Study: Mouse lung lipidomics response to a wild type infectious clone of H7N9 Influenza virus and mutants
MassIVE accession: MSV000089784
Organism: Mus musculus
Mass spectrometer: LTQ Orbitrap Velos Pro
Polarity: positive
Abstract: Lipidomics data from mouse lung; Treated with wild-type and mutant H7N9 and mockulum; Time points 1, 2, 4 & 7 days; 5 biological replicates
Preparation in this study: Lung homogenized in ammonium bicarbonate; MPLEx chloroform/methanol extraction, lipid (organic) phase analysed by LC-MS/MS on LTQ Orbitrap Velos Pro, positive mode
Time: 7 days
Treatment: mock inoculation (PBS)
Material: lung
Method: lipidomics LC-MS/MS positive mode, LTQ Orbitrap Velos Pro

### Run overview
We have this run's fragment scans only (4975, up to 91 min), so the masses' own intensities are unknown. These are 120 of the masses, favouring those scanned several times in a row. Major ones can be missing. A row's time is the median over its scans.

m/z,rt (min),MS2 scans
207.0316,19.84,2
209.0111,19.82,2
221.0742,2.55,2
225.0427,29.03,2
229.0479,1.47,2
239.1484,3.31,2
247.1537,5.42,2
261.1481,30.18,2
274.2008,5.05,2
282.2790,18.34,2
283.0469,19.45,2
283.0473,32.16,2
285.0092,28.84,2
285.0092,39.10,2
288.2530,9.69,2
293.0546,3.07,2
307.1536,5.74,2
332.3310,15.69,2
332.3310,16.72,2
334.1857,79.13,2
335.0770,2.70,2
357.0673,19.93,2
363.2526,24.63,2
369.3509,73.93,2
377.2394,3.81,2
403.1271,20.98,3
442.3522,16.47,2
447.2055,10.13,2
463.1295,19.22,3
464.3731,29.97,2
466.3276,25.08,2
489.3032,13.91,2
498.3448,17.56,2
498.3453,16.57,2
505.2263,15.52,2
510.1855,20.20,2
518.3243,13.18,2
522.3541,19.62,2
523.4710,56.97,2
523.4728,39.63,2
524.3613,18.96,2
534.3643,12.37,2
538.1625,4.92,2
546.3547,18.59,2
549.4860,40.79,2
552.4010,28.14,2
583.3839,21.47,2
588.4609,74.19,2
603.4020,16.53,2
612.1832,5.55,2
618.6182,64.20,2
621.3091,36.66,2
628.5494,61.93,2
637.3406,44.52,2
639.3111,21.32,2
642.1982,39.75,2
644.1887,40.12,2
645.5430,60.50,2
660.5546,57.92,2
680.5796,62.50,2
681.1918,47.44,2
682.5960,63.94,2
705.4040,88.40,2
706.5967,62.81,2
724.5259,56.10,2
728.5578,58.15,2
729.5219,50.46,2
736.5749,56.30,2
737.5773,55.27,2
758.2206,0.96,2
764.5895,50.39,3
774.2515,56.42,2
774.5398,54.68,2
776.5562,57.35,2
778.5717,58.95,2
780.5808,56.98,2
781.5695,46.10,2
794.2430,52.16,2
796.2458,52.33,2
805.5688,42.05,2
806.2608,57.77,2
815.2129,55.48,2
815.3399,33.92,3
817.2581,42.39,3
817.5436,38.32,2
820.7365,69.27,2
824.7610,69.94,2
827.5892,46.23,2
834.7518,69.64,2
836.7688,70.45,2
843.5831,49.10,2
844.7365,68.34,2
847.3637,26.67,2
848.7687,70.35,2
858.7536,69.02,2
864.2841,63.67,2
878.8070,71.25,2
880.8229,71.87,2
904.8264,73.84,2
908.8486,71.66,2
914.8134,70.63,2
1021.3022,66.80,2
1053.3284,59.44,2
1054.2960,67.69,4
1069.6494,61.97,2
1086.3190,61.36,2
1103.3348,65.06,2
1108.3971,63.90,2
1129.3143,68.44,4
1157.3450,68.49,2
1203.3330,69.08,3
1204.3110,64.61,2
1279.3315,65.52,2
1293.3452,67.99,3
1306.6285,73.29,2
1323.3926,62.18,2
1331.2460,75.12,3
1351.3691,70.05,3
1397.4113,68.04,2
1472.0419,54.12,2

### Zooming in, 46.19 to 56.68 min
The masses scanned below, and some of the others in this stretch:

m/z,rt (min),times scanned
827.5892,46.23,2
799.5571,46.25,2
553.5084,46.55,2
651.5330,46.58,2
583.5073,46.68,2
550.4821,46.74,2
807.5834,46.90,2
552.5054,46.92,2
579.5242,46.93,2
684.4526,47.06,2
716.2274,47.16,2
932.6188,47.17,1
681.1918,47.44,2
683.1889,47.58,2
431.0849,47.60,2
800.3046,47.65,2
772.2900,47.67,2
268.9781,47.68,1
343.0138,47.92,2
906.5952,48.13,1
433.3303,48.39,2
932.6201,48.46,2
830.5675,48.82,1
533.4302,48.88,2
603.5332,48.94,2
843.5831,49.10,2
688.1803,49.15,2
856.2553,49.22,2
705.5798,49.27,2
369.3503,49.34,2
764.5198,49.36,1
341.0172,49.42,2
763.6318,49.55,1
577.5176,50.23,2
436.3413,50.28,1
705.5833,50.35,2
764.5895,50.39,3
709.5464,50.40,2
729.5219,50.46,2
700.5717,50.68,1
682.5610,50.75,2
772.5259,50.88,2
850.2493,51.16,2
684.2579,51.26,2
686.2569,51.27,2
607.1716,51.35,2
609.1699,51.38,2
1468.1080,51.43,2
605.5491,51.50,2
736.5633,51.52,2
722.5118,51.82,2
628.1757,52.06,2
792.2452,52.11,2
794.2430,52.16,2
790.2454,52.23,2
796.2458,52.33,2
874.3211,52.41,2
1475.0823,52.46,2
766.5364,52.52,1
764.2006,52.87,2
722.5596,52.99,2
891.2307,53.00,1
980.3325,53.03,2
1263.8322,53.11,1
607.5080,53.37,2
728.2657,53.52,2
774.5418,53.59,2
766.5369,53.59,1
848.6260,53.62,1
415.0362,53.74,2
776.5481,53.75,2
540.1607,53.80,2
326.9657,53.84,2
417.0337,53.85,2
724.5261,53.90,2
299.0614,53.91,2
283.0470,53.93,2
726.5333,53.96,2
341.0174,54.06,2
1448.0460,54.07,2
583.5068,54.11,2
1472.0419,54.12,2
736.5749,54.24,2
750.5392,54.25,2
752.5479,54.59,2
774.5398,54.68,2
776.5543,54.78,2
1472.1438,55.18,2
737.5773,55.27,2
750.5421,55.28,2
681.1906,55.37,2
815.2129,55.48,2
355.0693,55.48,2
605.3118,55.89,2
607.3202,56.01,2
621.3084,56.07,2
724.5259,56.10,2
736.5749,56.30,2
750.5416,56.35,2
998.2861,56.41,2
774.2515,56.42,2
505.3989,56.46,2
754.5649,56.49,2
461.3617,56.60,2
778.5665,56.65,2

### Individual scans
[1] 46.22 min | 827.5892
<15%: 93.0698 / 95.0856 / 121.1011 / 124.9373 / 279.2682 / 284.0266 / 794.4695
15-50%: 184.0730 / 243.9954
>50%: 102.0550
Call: Fragments with one fitting formula: 102.0550 C4H8NO2+, 95.0856 C7H11+. Formula: undetermined. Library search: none.

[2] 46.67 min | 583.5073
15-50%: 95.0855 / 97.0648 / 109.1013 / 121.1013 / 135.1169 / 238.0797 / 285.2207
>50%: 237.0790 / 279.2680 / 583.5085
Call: Tentative composition C39H67O3+.
Fragment ions: m/z 95.0855 C7H11+; m/z 97.0648 C6H9O+; m/z 109.1013 C8H13+; m/z 121.1013 C9H13+; m/z 135.1169 C10H15+; m/z 279.2680 C19H35O+; m/z 285.2207 C20H29O+; m/z 583.5085 precursor

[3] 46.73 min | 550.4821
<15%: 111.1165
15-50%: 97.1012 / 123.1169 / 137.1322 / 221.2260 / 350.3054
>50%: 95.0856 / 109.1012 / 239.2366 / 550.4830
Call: Level 4: C34H64NO4+.
Fragment ions: m/z 95.0856 C7H11+; m/z 97.1012 C7H13+; m/z 109.1012 C8H13+; m/z 111.1165 C8H15+; m/z 123.1169 C9H15+; m/z 137.1322 C10H17+; m/z 221.2260 C16H29+; m/z 239.2366 C16H31O+; m/z 350.3054 C22H40NO2+; m/z 550.4830 precursor

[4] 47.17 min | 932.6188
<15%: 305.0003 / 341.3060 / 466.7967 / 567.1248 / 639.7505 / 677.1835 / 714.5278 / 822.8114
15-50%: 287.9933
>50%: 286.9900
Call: Tentatively the lipid PI 40:4 (C49H87O13P, [M+NH4]+). A better scan would help confirm this.
Fragment ions: m/z 341.3060 C21H41O3+

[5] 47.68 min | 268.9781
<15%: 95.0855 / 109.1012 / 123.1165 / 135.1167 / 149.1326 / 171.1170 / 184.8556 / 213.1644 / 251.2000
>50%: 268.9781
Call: Formula: undetermined. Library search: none.

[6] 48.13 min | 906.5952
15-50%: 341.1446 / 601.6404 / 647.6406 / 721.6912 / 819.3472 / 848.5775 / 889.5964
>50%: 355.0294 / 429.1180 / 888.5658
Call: Tentative composition C47H87NO13P+. The selected precursor is its M+2 isotope peak.

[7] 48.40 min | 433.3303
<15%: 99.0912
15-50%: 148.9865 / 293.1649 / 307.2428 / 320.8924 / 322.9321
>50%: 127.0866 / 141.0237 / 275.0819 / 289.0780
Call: Fragments with one fitting formula: 127.0866 C6H11N2O+, 99.0912 C5H11N2+. Formula: undetermined. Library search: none.

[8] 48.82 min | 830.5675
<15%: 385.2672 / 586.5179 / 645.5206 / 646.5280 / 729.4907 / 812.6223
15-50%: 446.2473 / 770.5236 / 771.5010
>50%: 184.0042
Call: Tentative composition C48H81NO8P+.

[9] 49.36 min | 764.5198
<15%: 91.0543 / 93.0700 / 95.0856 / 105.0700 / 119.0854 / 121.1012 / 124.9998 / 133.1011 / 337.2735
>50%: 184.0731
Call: Tentative composition C43H75NO8P+. Class: Glycerophospholipids. A better scan would help confirm this.
Fragment ions: m/z 91.0543 C7H7+; m/z 93.0700 C7H9+; m/z 95.0856 C7H11+; m/z 105.0700 C8H9+; m/z 119.0854 C9H11+; m/z 121.1012 C9H13+; m/z 124.9998 C2H6O4P+; m/z 133.1011 C10H13+; m/z 184.0731 C5H15NO4P+; m/z 337.2735 C21H37O3+

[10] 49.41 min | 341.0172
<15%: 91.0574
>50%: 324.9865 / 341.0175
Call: Candidate ion formulas, none certain: C14H14ClN2O2S2+, score 0.30. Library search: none.

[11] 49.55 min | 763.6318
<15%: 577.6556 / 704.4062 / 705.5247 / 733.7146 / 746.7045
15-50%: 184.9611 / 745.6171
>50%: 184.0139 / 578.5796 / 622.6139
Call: Tentatively the lipid PE-Cer 40:0;O3 (C42H87N2O7P, [M+H]+).
Fragment ions: m/z 622.6139 C40H80NO3+

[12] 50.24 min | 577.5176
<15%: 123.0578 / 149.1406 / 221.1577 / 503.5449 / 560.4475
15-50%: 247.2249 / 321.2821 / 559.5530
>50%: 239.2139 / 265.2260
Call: Ion formula C37H69O4+; adduct and structure open. A better scan would help confirm this.

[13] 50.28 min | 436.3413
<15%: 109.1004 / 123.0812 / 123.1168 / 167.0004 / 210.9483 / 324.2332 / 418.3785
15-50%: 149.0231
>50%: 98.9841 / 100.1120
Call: Tentative composition C26H46NO4+. This ion alone may not settle the call.
Fragment ions: m/z 109.1004 C8H13+; m/z 123.0812 C8H11O+; m/z 123.1168 C9H15+; m/z 149.0231 C8H5O3+

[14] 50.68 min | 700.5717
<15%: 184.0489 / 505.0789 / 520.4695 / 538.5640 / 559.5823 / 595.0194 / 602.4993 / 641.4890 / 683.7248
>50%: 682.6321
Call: Tentative composition C40H78NO8+. This ion alone may not settle the call. Some main peaks are unassigned, so the spectrum may be mixed.

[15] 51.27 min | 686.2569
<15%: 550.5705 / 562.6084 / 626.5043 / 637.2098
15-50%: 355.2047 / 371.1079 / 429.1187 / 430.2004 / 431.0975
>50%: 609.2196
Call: Candidate ion formulas, none certain: C38H40NO11+, score 0.25. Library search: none.

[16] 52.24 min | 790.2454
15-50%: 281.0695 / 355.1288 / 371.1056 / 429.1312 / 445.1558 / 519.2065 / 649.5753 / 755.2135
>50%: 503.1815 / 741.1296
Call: Likely siloxane background ion. A better scan would help confirm this.

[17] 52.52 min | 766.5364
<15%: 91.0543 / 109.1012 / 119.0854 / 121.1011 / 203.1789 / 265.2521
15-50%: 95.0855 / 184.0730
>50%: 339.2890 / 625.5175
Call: Ion formula C43H77NO8P+; adduct and structure open.
Fragment ions: m/z 91.0543 C7H7+; m/z 95.0855 C7H11+; m/z 109.1012 C8H13+; m/z 119.0854 C9H11+; m/z 121.1011 C9H13+; m/z 184.0730 C5H15NO4P+; m/z 203.1789 C15H23+; m/z 265.2521 C18H33O+; m/z 339.2890 C21H39O3+

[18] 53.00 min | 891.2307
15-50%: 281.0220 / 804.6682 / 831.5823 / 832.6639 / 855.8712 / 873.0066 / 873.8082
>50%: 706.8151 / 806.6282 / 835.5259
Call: Tentative composition C42H44NaO20+. Some main peaks are unassigned, so the spectrum may be mixed.

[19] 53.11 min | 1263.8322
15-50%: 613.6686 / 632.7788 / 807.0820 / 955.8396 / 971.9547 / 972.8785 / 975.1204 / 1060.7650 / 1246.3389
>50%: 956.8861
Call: Tentative composition C65H126NaO17P2+. Some main peaks are unassigned, so the spectrum may be mixed.

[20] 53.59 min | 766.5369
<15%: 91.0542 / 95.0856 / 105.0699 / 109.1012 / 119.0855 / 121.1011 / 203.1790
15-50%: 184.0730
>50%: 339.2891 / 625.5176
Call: Ion formula C43H77NO8P+; adduct and structure open. Class: Glycerophospholipids.
Fragment ions: m/z 91.0542 C7H7+; m/z 95.0856 C7H11+; m/z 105.0699 C8H9+; m/z 109.1012 C8H13+; m/z 119.0855 C9H11+; m/z 121.1011 C9H13+; m/z 184.0730 C5H15NO4P+; m/z 203.1790 C15H23+; m/z 339.2891 C21H39O3+

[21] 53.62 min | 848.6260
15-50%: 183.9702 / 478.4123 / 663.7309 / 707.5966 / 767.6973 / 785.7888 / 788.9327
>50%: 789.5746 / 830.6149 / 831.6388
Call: Mass differences fit H2O to 830.6149. Formula: undetermined. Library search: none.

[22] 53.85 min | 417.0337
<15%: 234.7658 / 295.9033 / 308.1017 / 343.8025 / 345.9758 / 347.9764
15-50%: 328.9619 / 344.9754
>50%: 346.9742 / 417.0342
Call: Likely inorganic or metal-containing ion.

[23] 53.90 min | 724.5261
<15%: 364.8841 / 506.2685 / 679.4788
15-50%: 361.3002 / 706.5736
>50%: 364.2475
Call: Tentative composition C41H75NO7P+.
Fragment ions: m/z 364.2475 C21H34NO4+

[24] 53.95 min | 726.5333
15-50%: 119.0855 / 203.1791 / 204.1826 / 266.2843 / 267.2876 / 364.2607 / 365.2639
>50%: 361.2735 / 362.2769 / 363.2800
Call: Ion formula C41H75NO7P+; adduct and structure open. The selected precursor is its M+2 isotope peak.

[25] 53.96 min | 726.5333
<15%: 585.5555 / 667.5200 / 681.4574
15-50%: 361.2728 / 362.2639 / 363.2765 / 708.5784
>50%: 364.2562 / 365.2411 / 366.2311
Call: Ion formula C41H75NO7P+; adduct and structure open. The selected precursor is its M+2 isotope peak.

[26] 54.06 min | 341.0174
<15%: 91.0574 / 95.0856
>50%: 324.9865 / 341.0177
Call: Candidate ion formulas, none certain: C10H13O11S+, score 0.57; C14H14ClN2O2S2+, score 0.43. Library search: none.

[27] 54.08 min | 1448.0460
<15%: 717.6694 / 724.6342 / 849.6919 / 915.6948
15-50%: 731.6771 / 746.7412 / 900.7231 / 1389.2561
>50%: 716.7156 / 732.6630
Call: Tentative composition C82H149N2O14P2+. This ion alone may not settle the call. Some main peaks are unassigned, so the spectrum may be mixed.

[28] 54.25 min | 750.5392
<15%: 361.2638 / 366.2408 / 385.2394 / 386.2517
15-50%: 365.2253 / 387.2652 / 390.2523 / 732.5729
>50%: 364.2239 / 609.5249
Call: Tentatively the lipid PE O-38:6 (C43H76NO7P, [M+H]+). A better scan would help confirm this.
Fragment ions: m/z 364.2239 C17H35NO5P+; m/z 366.2408 C17H37NO5P+; m/z 387.2652 C21H40O4P+; m/z 609.5249 C41H69O3+

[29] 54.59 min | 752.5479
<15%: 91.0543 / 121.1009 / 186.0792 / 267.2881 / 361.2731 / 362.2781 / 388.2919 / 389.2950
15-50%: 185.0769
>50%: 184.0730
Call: Fragments with one fitting formula: 121.1009 C9H13+, 91.0543 C7H7+. Formula: undetermined. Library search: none.

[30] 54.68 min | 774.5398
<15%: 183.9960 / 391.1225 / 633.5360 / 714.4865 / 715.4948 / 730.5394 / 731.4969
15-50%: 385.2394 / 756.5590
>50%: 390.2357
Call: Ion formula C45H77NO7P+; adduct and structure open. Class: Glycerophospholipids. A better scan would help confirm this.
Fragment ions: m/z 385.2394 C27H31NO+•

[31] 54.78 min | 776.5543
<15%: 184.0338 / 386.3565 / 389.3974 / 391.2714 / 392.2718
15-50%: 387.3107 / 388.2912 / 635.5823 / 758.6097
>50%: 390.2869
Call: Tentative composition C45H79NO7P+. A better scan would help confirm this.

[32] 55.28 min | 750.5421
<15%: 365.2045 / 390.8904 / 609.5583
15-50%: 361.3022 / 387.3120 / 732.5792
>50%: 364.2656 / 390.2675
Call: Tentative composition C43H77NO7P+. Class: Glycerophospholipids.
Fragment ions: m/z 609.5583 C42H73O2+

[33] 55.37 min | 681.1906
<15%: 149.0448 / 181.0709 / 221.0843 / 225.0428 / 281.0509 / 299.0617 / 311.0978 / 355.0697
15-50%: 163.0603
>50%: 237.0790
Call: Candidate ion formulas, none certain: C33H33N2O14+, score 0.22. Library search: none.

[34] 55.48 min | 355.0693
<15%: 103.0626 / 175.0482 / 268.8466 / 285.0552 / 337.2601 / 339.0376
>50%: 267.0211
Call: Likely siloxane background ion. A better scan would help confirm this.

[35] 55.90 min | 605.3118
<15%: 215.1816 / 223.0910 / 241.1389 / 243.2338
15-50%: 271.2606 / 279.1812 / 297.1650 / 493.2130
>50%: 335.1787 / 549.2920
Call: Ion formula C33H51O6P2+; adduct and structure open. A better scan would help confirm this.

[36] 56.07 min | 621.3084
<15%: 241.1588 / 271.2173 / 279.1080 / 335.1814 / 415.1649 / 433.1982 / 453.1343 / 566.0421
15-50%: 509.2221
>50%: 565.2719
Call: Ion formula C33H51O7P2+; adduct and structure open. A better scan would help confirm this. Some main peaks are unassigned, so the spectrum may be mixed.

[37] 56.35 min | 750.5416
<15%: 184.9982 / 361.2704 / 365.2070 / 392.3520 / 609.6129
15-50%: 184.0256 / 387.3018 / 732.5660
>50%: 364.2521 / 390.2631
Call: Tentative composition C43H77NO7P+. Class: Glycerophospholipids.
Fragment ions: m/z 365.2070 C17H34O6P+; m/z 387.3018 C22H44O3P+; m/z 390.2631 C23H36NO4+; m/z 392.3520 C25H46NO2+

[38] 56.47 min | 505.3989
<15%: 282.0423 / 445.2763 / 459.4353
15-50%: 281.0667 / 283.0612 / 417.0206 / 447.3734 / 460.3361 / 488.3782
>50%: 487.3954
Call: Tentative composition C30H53N2O4+.

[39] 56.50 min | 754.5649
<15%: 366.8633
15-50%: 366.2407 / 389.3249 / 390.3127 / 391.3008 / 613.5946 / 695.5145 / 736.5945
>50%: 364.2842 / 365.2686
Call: Candidate ion formulas, none certain: C43H82NO5P2+, score 0.14. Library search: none.

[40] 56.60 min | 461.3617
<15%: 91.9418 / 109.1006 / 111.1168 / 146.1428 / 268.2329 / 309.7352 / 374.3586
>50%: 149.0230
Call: Tentative composition C29H49O4+.
Candidates for C29H48O4 [M+H]+, with the chance of each: 1-O-decyl 2-O-undecyl benzene-1,2-dicarboxylate, CCCCCCCCCCCOC(=O)c1ccccc1C(=O)OCCCCCCCCCC (22%); 1-O-decyl 2-O-(9-methyldecyl) benzene-1,2-dicarboxylate, CCCCCCCCCCOC(=O)c1ccccc1C(=O)OCCCCCCCCC(C)C (9%); 2-O-(8-methylnonyl) 1-O-undecyl benzene-1,2-dicarboxylate, CCCCCCCCCCCOC(=O)c1ccccc1C(=O)OCCCCCCCC(C)C (6%); CCCCCCCCCCCCCCOC(=O)c1ccccc1C(=O)OC(C)CCC(C)C (4%); none of these (59%)
Fragment ions: m/z 109.1006 C8H13+; m/z 149.0230 C8H5O3+

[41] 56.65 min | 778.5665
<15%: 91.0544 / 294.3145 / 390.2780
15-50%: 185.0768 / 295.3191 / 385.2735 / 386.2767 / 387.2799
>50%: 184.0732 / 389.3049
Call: Fragments with one fitting formula: 91.0544 C7H7+. Formula: undetermined. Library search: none.

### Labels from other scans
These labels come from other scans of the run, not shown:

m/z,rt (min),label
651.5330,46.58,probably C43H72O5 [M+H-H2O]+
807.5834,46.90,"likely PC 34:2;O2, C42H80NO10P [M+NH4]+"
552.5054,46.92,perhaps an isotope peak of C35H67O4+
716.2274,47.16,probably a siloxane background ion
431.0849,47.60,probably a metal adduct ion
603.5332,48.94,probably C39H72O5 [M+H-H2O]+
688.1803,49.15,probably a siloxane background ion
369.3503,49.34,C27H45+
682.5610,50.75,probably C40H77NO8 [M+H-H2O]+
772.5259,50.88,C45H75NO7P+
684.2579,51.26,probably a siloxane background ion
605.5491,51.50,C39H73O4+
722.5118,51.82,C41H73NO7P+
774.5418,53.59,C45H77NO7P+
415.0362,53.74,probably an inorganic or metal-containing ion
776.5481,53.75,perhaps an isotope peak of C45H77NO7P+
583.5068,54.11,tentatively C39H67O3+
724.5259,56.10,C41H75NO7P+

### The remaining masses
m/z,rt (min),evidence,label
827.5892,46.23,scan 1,unlabelled
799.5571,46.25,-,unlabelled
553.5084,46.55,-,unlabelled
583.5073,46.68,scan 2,tentatively C39H67O3+
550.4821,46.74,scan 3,C34H64NO4+
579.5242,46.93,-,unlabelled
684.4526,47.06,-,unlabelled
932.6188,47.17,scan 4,"tentatively PI 40:4, C49H87O13P [M+NH4]+"
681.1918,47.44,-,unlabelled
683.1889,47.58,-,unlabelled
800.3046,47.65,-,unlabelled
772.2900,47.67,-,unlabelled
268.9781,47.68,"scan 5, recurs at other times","unlabelled (perhaps background, or a peak's tail)"
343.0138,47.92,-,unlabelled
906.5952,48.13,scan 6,perhaps an isotope peak of C47H87NO13P+
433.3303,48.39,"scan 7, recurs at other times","unlabelled (perhaps background, or a peak's tail)"
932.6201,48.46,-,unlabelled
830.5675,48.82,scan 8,tentatively C48H81NO8P+
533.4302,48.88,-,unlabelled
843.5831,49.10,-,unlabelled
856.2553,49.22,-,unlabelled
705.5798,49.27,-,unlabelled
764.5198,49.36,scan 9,tentatively C43H75NO8P+
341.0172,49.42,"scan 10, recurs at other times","unlabelled (perhaps background, or a peak's tail)"
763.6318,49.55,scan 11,"tentatively PE-Cer 40:0;O3, C42H87N2O7P [M+H]+"
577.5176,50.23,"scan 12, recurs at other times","probably C37H69O4+ (perhaps background, or a peak's tail)"
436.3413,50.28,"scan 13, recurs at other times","tentatively C26H46NO4+ (perhaps background, or a peak's tail)"
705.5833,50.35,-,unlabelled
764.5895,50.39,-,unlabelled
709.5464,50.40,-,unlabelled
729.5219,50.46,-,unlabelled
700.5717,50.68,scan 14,tentatively C40H78NO8+ (the spectrum may be mixed)
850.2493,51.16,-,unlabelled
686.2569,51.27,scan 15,unlabelled
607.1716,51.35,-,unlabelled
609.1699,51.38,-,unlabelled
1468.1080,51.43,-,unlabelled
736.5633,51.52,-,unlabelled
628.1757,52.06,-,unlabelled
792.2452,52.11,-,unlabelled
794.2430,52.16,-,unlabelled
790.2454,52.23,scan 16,probably a siloxane background ion
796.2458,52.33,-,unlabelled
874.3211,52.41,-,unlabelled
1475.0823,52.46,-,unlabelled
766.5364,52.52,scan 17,C43H77NO8P+
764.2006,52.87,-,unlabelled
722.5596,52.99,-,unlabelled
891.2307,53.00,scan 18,tentatively C42H44NaO20+ (the spectrum may be mixed)
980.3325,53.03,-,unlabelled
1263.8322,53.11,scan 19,tentatively C65H126NaO17P2+ (the spectrum may be mixed)
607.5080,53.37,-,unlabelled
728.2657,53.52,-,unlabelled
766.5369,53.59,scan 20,C43H77NO8P+
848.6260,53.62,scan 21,unlabelled
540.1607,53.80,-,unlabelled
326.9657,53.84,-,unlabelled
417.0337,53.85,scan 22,probably an inorganic or metal-containing ion
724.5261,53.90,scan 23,tentatively C41H75NO7P+
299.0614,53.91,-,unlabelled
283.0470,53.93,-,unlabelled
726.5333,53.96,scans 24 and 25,perhaps an isotope peak of C41H75NO7P+
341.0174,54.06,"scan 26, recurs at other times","unlabelled (perhaps background, or a peak's tail)"
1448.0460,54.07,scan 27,tentatively C82H149N2O14P2+ (the spectrum may be mixed)
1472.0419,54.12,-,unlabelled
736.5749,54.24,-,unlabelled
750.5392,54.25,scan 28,"tentatively PE O-38:6, C43H76NO7P [M+H]+"
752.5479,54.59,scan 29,unlabelled
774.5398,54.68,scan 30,probably C45H77NO7P+
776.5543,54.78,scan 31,tentatively C45H79NO7P+
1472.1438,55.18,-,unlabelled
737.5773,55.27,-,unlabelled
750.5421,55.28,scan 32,tentatively C43H77NO7P+
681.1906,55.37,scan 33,unlabelled
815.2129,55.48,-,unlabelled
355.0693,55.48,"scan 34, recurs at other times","probably a siloxane background ion (perhaps background, or a peak's tail)"
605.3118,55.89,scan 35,probably C33H51O6P2+
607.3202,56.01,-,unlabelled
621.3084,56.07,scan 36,probably C33H51O7P2+ (the spectrum may be mixed)
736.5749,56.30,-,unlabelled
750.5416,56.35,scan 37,tentatively C43H77NO7P+
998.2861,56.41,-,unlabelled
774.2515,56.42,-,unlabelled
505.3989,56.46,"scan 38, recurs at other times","tentatively C30H53N2O4+ (perhaps background, or a peak's tail)"
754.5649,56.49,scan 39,unlabelled
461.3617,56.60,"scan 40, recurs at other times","tentatively C29H49O4+ (perhaps background, or a peak's tail)"
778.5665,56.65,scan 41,unlabelled